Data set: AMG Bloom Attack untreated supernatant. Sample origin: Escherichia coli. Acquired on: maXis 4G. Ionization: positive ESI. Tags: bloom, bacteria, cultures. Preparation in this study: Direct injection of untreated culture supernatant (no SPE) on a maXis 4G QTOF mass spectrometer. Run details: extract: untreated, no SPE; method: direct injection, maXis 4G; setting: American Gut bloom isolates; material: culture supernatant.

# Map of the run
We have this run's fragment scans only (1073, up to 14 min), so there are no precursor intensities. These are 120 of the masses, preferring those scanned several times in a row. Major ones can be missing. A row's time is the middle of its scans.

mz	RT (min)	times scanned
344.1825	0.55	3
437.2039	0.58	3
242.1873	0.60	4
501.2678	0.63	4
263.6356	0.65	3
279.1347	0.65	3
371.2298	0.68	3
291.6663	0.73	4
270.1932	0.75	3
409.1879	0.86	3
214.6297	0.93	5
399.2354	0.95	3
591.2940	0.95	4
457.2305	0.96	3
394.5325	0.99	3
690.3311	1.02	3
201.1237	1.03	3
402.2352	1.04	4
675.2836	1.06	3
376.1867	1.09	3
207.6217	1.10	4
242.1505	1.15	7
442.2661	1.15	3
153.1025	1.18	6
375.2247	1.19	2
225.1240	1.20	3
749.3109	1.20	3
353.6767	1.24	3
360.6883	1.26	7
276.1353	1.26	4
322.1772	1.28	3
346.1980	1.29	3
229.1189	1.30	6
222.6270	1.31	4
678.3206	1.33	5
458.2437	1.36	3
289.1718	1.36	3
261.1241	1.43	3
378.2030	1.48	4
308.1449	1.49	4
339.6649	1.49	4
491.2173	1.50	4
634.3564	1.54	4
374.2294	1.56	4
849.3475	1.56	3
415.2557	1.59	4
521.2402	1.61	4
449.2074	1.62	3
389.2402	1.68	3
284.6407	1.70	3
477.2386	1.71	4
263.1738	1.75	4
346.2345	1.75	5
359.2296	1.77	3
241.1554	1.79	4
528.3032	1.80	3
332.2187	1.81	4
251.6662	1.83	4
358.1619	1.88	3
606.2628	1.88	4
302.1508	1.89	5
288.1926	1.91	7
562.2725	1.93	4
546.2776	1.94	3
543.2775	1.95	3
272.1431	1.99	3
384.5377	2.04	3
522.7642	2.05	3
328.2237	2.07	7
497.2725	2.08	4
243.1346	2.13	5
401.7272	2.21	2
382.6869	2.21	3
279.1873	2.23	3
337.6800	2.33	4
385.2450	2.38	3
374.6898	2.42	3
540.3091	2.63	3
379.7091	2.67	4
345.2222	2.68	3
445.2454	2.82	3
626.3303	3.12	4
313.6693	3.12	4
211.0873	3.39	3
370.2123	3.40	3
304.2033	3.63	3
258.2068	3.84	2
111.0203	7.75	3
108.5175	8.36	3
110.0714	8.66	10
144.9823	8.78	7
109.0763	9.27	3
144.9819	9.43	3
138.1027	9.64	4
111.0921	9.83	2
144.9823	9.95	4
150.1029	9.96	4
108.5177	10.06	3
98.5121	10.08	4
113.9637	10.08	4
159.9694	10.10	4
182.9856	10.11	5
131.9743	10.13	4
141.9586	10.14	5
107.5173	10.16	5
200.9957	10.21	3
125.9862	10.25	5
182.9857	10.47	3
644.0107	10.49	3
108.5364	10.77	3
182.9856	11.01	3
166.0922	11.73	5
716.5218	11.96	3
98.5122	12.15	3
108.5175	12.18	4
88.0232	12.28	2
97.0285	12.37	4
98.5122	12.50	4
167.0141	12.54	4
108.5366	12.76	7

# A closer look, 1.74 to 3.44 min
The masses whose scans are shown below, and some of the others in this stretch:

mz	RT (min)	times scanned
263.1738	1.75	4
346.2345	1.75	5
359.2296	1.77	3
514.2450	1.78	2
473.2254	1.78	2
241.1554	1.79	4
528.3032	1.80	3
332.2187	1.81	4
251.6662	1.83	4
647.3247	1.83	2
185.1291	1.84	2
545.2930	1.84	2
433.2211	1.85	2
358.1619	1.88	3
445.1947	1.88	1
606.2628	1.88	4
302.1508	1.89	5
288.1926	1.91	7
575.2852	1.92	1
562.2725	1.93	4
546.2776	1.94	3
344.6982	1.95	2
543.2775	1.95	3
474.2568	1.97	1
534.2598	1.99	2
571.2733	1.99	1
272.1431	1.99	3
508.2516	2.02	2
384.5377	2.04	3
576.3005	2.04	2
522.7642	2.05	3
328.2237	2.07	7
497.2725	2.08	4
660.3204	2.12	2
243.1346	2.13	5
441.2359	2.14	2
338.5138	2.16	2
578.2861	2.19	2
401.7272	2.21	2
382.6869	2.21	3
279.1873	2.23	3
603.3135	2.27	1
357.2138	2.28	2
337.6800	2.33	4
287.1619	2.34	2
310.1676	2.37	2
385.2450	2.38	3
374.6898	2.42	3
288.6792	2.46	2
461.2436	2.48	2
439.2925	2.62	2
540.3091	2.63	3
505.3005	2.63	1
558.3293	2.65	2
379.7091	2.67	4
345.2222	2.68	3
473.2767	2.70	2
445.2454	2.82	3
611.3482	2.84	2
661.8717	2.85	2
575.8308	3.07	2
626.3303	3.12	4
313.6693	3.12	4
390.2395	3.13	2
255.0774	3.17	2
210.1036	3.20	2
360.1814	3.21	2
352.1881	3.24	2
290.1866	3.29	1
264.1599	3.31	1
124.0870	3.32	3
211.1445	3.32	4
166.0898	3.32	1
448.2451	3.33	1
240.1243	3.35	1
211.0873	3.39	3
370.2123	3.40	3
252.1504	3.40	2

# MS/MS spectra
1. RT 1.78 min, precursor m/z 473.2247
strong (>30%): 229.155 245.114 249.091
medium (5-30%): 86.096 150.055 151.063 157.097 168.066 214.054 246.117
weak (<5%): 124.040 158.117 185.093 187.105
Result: Fragments with one fitting formula: 168.066 C8H10NO3+, 86.096 C5H12N+. Formula: undetermined. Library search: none.

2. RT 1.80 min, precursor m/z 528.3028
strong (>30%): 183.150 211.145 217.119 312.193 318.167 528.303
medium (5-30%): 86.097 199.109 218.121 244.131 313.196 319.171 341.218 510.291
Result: Ion C24H42N5O8+, likely [M+H]+ of C24H41N5O8; structure open. Confidence 0.97. Class: Polypeptides.
Candidates for C24H41N5O8 [M+H]+, with the chance of each: CC(C)CC(NC(=O)C1CCCN1)C(=O)NC(C(=O)N1CCCC1C(=O)NC(C(=O)O)C(C)O)C(C)O (in silico), p=0.13 | CCC(C)C(NC(=O)C1CCCN1)C(=O)NC(C(=O)N1CCCC1C(=O)NC(C(=O)O)C(C)O)C(C)O (in silico), p=0.05 | not listed, p=0.82
Assigned peaks: 86.097 C5H12N+ | 183.150 C10H19N2O+ | 199.109 C9H15N2O3+ | 211.145 C11H19N2O2+ | 217.119 C9H17N2O4+ | 312.193 C15H26N3O4+ | 318.167 C13H24N3O6+ | 510.291 C24H40N5O7+ | 528.303 C24H42N5O8+ (precursor)

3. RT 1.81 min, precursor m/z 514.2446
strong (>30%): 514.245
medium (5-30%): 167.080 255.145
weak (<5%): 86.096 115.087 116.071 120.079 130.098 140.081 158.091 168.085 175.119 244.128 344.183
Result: Ion C21H36N7O6S+, likely [M+H]+ of C21H35N7O6S; structure open. This scan alone may not settle the call. Confidence 0.73.
Assigned peaks: 86.096 C5H12N+ | 115.087 C5H11N2O+ | 116.071 C5H10NO2+ | 130.098 C5H12N3O+ | 140.081 C6H10N3O+ | 167.080 C6H9N5O+• | 175.119 C6H15N4O2+ | 255.145 C11H19N4O3+ | 514.245 C21H36N7O6S+ (precursor)

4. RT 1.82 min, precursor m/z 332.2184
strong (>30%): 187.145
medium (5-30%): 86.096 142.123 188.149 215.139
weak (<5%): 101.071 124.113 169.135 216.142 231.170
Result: Ion C15H30N3O5+, likely [M+H]+ of C15H29N3O5; structure open. Confidence 0.98.
Candidates for C15H29N3O5 [M+H]+, with the chance of each: Thr-Leu-Val, CC(C)CC(NC(=O)C(N)C(C)O)C(=O)NC(C(=O)O)C(C)C, p=0.16 | Thr-Ile-Val, CCC(C)C(NC(=O)C(N)C(C)O)C(=O)NC(C(=O)O)C(C)C, p=0.11 | not listed, p=0.73
Assigned peaks: 86.096 C5H12N+ | 142.123 C8H16NO+ | 187.145 C9H19N2O2+ | 215.139 C10H19N2O3+

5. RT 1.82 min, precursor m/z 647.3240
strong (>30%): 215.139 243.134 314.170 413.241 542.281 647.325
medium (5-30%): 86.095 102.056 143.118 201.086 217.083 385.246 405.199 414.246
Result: Ion C27H47N6O12+, likely [M+H]+ of C27H46N6O12; structure open. Confidence 0.98. Class: Carboxylic acids and derivatives.
Assigned peaks: 143.118 C7H15N2O+ | 201.086 C8H13N2O4+ | 215.139 C10H19N2O3+ | 314.170 C14H24N3O5+ | 542.281 C24H40N5O9+ | 647.325 C27H47N6O12+ (precursor)

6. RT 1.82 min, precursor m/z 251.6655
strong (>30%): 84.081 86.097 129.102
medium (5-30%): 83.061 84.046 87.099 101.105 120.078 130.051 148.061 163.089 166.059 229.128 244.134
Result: Formula: undetermined. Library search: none.

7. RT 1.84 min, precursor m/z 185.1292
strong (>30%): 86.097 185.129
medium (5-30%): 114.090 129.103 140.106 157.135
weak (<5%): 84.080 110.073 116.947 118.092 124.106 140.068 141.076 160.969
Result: Ion C9H17N2O2+, likely [M+H]+ of C9H16N2O2; structure open. Confidence 0.83.
Assigned peaks: 84.080 C5H10N+ | 86.097 C5H12N+ | 114.090 C6H12NO+ | 129.103 C6H13N2O+ | 140.106 C8H14NO+ | 185.129 C9H17N2O2+ (precursor)

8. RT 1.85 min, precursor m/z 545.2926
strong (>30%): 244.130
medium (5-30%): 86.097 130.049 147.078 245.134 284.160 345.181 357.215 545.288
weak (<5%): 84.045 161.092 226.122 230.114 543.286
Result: Ion C23H41N6O9+, likely [M+H]+ of C23H40N6O9; structure open. Confidence 0.97.
Assigned peaks: 86.097 C5H12N+ | 147.078 C5H11N2O3+ | 244.130 C10H18N3O4+ | 284.160 C13H22N3O4+

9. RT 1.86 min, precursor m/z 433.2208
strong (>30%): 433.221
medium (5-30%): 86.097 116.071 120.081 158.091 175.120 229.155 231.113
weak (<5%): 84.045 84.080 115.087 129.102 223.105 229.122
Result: Ion C20H29N6O5+, likely [M+H]+ of C20H28N6O5; structure open. Confidence 0.86.
Candidates, with the chance of each: PyroGlu-Phe-Arg, NC(N)=NCCCC(NC(=O)C(Cc1ccccc1)NC(=O)C1CCC(=O)N1)C(=O)O as [M+H]+, p=0.50 | Glu-Phe-Arg, NC(N)=NCCCC(NC(=O)C(Cc1ccccc1)NC(=O)C(N)CCC(=O)O)C(=O)O as [M+H-H2O]+, p=0.07 | not listed, p=0.43
Assigned peaks: 84.045 C4H6NO+ | 86.097 C5H12N+ | 115.087 C5H11N2O+ | 116.071 C5H10NO2+ | 120.081 C8H10N+ | 129.102 C6H13N2O+ | 223.105 C6H15N4O5+ | 229.122 C15H17O2+ | 229.155 C11H21N2O3+ | 231.113 C13H15N2O2+ | 433.221 C20H29N6O5+ (precursor)

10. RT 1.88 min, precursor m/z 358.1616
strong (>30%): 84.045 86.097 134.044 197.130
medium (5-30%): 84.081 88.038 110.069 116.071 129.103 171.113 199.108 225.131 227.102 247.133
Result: Ion C15H24N3O7+, likely [M+H]+ of C15H23N3O7; structure open. Confidence 0.72.
Assigned peaks: 84.045 C4H6NO+ | 84.081 C5H10N+ | 86.097 C5H12N+ | 116.071 C5H10NO2+ | 129.103 C6H13N2O+ | 134.044 C4H8NO4+ | 171.113 C8H15N2O2+ | 197.130 C10H17N2O2+ | 199.108 C9H15N2O3+ | 227.102 C10H15N2O4+ | 247.133 C13H17N3O2+•

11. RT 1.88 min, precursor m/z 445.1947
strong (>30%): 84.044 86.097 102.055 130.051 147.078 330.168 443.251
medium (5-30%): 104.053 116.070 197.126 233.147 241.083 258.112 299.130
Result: Fragments with one fitting formula: 116.070 C5H10NO2+, 102.055 C4H8NO2+, 86.097 C5H12N+, 84.044 C4H6NO+. Possible markers: 86.097 (leucine or isoleucine immonium), 84.044 (glutamate or glutamine fragment). Formula: undetermined. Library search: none.

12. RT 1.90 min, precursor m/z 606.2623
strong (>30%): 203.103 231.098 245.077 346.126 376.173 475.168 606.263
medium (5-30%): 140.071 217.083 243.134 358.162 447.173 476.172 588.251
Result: Ion C24H40N5O13+, likely [M+H]+ of C24H39N5O13; structure open. Confidence 0.98.
Assigned peaks: 140.071 C7H10NO2+ | 203.103 C8H15N2O4+ | 217.083 C8H13N2O5+ | 231.098 C9H15N2O5+ | 243.134 C11H19N2O4+ | 245.077 C9H13N2O6+ | 358.162 C15H24N3O7+ | 376.173 C15H26N3O8+ | 447.173 C17H27N4O10+ | 475.168 C18H27N4O11+ | 588.251 C24H38N5O12+ | 606.263 C24H40N5O13+ (precursor)

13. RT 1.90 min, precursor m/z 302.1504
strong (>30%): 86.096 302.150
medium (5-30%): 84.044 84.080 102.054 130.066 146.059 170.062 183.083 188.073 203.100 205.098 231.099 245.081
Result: Ion C16H20N3O3+, likely [M+H]+ of C16H19N3O3; structure open. Confidence 0.75.
Assigned peaks: 84.044 C4H6NO+ | 86.096 C5H12N+ | 130.066 C9H8N+ | 146.059 C9H8NO+ | 205.098 C11H13N2O2+ | 231.099 C12H13N3O2+• | 245.081 C12H11N3O3+• | 302.150 C16H20N3O3+ (precursor)

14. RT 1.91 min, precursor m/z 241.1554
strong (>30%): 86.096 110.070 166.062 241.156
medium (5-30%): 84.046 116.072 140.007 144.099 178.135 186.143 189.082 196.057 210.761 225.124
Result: Ion formula probably C12H21N2O3+.

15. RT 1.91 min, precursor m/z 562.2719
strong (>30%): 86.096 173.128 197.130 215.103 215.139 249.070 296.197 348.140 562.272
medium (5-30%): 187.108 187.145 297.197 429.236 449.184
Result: Ion C23H40N5O11+, likely [M+H]+ of C23H39N5O11; structure open. Confidence 0.99. Class: Carboxylic acids and derivatives.
Assigned peaks: 86.096 C5H12N+ | 173.128 C8H17N2O2+ | 187.108 C8H15N2O3+ | 187.145 C9H19N2O2+ | 215.103 C9H15N2O4+ | 215.139 C10H19N2O3+ | 296.197 C15H26N3O3+ | 297.197 C19H25N2O+ | 348.140 C13H22N3O8+ | 562.272 C23H40N5O11+ (precursor)

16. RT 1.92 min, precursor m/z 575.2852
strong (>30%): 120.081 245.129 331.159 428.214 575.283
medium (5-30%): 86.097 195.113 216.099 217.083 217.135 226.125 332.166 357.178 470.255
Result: [M+H]+ of C27H38N6O8; probably NC(=O)CCC(NC(=O)C1CCCN1C(=O)C1CCCN1C(=O)C(N)Cc1ccccc1)C(=O)NC(CO)C(=O)O or a near isomer. Confidence 0.71.
Assigned peaks: 86.097 C5H12N+ | 120.081 C8H10N+ | 195.113 C10H15N2O2+ | 216.099 C8H14N3O4+ | 245.129 C14H17N2O2+ | 332.166 C22H22NO2+ | 357.178 C15H25N4O6+ | 428.214 C18H30N5O7+ | 470.255 C25H34N4O5+• | 575.283 C27H39N6O8+ (precursor)

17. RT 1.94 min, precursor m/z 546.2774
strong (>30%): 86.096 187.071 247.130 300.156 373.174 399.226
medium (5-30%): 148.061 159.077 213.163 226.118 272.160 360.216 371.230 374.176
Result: Ion C23H40N5O10+, likely [M+H]+ of C23H39N5O10; structure open. Confidence 0.95.
Assigned peaks: 86.096 C5H12N+ | 148.061 C5H10NO4+ | 159.077 C6H11N2O3+ | 187.071 C7H11N2O4+ | 213.163 C16H21+ | 226.118 C10H16N3O3+ | 247.130 C10H19N2O5+ | 272.160 C12H22N3O4+ | 300.156 C13H22N3O5+ | 360.216 C21H30NO4+

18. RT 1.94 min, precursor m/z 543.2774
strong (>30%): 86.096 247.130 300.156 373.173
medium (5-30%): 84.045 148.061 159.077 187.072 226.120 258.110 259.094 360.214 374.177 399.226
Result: Ion C23H39N6O9+, likely [M+H]+ of C23H38N6O9; structure open. Confidence 0.97.
Assigned peaks: 84.045 C4H6NO+ | 86.096 C5H12N+ | 159.077 C6H11N2O3+ | 300.156 C13H22N3O5+ | 360.214 C16H30N3O6+ | 373.173 C15H25N4O7+

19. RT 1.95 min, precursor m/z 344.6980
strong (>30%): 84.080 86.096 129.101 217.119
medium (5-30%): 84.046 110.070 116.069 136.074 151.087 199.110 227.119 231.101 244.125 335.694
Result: Fragments with one fitting formula: 86.096 C5H12N+, 84.080 C5H10N+. Possible markers: 86.096 (leucine or isoleucine immonium), 84.080 (lysine or pipecolate immonium). Formula: undetermined. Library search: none.

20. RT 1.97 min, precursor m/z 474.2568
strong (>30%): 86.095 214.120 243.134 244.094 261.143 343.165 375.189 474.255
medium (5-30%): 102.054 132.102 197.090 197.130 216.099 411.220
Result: Ion C20H36N5O8+, likely [M+H]+ of C20H35N5O8; structure open. Confidence 0.96.
Candidates for C20H35N5O8 [M+H]+, with the chance of each: CC(C)CC(NC(=O)C(CCC(=O)O)NC(=O)C(CC(N)=O)NC(=O)C(N)C(C)C)C(=O)O (in silico), p=0.10 | CCC(C)C(NC(=O)C(CCC(=O)O)NC(=O)C(CC(N)=O)NC(=O)C(N)C(C)C)C(=O)O (in silico), p=0.05 | not listed, p=0.85
Assigned peaks: 86.095 C5H12N+ | 132.102 C6H14NO2+ | 197.130 C10H17N2O2+ | 243.134 C11H19N2O4+ | 244.094 C9H14N3O5+ | 343.165 C19H23N2O4+ | 474.255 C20H36N5O8+ (precursor)

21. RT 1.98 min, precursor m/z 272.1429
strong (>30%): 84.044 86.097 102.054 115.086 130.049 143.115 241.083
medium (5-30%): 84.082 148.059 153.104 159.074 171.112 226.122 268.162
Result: Fragments with one fitting formula: 115.086 C5H11N2O+, 86.097 C5H12N+, 84.044 C4H6NO+. Possible markers: 86.097 (leucine or isoleucine immonium), 84.044 (glutamate or glutamine fragment). Formula: undetermined. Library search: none.

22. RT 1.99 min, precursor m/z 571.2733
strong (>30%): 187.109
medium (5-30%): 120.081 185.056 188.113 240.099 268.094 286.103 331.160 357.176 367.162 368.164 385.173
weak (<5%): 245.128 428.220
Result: Ion C24H39N6O10+, likely [M+H]+ of C24H38N6O10; structure open. Confidence 0.80.
Assigned peaks: 120.081 C8H10N+ | 187.109 C8H15N2O3+ | 245.128 C14H17N2O2+ | 268.094 C11H14N3O5+ | 286.103 C11H16N3O6+ | 385.173 C16H25N4O7+ | 428.220 C23H30N3O5+

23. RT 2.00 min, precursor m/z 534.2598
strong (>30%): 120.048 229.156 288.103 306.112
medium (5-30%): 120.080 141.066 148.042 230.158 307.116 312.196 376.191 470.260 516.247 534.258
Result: Ion C22H40N5O8S+, likely [M+H]+ of C22H39N5O8S; structure open. Confidence 0.98.
Assigned peaks: 120.048 C4H10NOS+ | 120.080 C8H10N+ | 141.066 C6H9N2O2+ | 148.042 C5H10NO2S+ | 229.156 C11H21N2O3+ | 306.112 C11H20N3O5S+ | 376.191 C16H30N3O5S+ | 470.260 C21H36N5O7+ | 516.247 C22H38N5O7S+ | 534.258 C22H40N5O8S+ (precursor)

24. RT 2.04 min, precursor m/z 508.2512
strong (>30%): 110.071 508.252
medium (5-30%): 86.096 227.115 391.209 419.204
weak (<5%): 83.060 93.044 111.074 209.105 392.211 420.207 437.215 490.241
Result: Ion C22H34N7O7+, likely [M+H]+ of C22H33N7O7; structure open. Confidence 0.94.
Candidates for C22H33N7O7 [M+H]+, with the chance of each: CCC(C)C(NC(=O)CNC(=O)C1CCC(=O)N1)C(=O)NC(Cc1cnc[nH]1)C(=O)NC(C)C(=O)O (in silico), p=0.21 | not listed, p=0.79
Assigned peaks: 83.060 C4H7N2+ | 86.096 C5H12N+ | 93.044 C5H5N2+ | 110.071 C5H8N3+ | 227.115 C9H15N4O3+ | 391.209 C18H27N6O4+ | 419.204 C19H27N6O5+ | 490.241 C22H32N7O6+ | 508.252 C22H34N7O7+ (precursor)

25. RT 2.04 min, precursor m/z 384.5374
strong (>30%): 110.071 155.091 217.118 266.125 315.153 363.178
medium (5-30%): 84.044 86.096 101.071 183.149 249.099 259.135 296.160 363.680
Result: Fragments with one fitting formula: 110.071 C5H8N3+, 101.071 C4H9N2O+, 86.096 C5H12N+, 84.044 C4H6NO+. Possible markers: 110.071 (histidine immonium), 86.096 (leucine or isoleucine immonium), 84.044 (glutamate or glutamine fragment). Formula: undetermined. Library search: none.

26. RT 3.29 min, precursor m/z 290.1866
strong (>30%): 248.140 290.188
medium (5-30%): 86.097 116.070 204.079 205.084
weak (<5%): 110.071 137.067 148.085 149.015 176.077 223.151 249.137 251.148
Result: Ion formula probably C16H24N3O2+. Confidence 0.63.
Assigned peaks: 86.097 C5H12N+ | 110.071 C5H8N3+ | 116.070 C5H10NO2+ | 205.084 C10H11N3O2+• | 248.140 C13H18N3O2+ | 290.188 C16H24N3O2+ (precursor)

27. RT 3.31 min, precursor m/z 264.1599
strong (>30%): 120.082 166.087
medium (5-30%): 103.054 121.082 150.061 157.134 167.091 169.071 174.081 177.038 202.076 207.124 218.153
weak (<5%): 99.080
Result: Ion formula C15H22NO3+; adduct and structure open. This scan alone may not settle the call. Some main peaks are unassigned, so the spectrum may be mixed.

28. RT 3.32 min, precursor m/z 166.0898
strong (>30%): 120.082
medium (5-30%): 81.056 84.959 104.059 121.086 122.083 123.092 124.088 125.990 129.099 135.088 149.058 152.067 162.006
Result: Formula: undetermined. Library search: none.

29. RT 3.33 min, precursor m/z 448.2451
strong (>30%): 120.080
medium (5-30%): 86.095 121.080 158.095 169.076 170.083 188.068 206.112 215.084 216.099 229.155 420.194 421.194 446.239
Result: Fragments with one fitting formula: 120.080 C8H10N+. Possible markers: 120.080 (phenylalanine immonium). Formula: undetermined. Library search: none.

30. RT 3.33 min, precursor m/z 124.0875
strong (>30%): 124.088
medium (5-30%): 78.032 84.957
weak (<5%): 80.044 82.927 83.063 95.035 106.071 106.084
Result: Ion formula probably C6H10N3+. This scan alone may not settle the call.

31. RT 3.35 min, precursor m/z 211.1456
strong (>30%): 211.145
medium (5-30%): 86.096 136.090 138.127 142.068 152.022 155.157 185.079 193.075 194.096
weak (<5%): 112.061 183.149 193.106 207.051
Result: Ion formula probably C11H19N2O2+.

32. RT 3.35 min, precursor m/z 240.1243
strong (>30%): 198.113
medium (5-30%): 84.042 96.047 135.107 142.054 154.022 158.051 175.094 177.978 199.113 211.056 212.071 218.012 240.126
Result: Ion C12H18NO4+, likely [M+H]+ of C12H17NO4; structure open. Confidence 0.90. Class: Carboxylic acids and derivatives. This scan alone may not settle the call.
Assigned peaks: 198.113 C10H16NO3+

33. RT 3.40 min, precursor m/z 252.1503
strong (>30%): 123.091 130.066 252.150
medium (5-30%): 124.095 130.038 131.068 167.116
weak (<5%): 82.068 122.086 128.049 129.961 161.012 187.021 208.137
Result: Ion C16H18N3+, likely [M+H]+ of C16H17N3; structure open. This scan alone may not settle the call. Confidence 0.82.
Assigned peaks: 123.091 C7H11N2+ | 130.066 C9H8N+ | 252.150 C16H18N3+ (precursor)

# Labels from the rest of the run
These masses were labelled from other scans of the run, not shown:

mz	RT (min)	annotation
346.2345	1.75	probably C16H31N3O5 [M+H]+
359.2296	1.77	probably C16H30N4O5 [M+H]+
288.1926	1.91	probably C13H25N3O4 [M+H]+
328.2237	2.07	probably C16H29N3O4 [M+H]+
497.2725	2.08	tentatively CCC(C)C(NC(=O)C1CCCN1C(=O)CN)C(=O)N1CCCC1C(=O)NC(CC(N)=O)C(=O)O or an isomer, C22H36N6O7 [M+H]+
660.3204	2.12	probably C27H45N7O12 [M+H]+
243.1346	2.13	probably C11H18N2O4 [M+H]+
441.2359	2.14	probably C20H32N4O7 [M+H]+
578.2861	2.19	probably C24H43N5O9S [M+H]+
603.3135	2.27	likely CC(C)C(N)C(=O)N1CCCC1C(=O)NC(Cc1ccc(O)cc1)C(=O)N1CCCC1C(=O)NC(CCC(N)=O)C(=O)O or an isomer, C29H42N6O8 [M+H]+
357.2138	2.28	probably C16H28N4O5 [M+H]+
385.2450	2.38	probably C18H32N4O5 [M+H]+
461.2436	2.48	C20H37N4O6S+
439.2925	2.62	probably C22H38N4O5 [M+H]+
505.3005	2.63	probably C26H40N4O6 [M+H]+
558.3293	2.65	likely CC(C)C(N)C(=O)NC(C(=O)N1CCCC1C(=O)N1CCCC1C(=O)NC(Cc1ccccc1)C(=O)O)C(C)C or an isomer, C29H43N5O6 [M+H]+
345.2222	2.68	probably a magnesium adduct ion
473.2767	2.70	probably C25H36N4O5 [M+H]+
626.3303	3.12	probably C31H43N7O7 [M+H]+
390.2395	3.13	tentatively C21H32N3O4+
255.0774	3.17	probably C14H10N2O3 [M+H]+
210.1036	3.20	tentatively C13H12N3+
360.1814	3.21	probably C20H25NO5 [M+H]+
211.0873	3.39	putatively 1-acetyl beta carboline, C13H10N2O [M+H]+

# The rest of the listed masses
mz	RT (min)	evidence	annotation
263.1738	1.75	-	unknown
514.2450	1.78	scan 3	probably C21H35N7O6S [M+H]+
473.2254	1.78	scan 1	unknown
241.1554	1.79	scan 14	tentatively C12H21N2O3+
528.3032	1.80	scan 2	probably C24H41N5O8 [M+H]+
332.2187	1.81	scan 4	probably C15H29N3O5 [M+H]+
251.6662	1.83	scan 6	unknown
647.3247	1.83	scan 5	probably C27H46N6O12 [M+H]+
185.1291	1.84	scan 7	probably C9H16N2O2 [M+H]+
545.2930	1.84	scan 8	probably C23H40N6O9 [M+H]+
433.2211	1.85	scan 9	probably C20H28N6O5 [M+H]+
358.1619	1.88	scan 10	probably C15H23N3O7 [M+H]+
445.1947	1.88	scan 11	unknown
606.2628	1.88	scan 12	probably C24H39N5O13 [M+H]+
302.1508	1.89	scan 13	probably C16H19N3O3 [M+H]+
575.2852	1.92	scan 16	likely NC(=O)CCC(NC(=O)C1CCCN1C(=O)C1CCCN1C(=O)C(N)Cc1ccccc1)C(=O)NC(CO)C(=O)O or an isomer, C27H38N6O8 [M+H]+
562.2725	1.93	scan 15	probably C23H39N5O11 [M+H]+
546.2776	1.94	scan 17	probably C23H39N5O10 [M+H]+
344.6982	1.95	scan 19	unknown
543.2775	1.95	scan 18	probably C23H38N6O9 [M+H]+
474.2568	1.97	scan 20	probably C20H35N5O8 [M+H]+
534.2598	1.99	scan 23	probably C22H39N5O8S [M+H]+
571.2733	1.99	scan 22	probably C24H38N6O10 [M+H]+
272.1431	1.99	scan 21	unknown
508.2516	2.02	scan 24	probably C22H33N7O7 [M+H]+
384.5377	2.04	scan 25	unknown
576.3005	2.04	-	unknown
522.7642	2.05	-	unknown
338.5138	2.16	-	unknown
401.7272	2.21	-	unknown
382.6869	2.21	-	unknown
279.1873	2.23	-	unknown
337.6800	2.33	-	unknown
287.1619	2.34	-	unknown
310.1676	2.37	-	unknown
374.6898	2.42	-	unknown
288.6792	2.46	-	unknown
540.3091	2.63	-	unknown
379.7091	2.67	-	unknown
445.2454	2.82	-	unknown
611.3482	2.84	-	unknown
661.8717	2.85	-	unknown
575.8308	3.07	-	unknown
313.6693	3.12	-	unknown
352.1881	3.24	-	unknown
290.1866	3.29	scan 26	tentatively C16H24N3O2+
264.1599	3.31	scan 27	probably C15H22NO3+ (the spectrum may be mixed)
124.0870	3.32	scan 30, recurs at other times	tentatively C6H10N3+ (perhaps background, or a peak's tail)
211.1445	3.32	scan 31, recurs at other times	tentatively C11H19N2O2+ (perhaps background, or a peak's tail)
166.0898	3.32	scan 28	unknown
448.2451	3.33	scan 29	unknown
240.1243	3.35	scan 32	probably C12H17NO4 [M+H]+
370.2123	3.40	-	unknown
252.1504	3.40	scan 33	probably C16H17N3 [M+H]+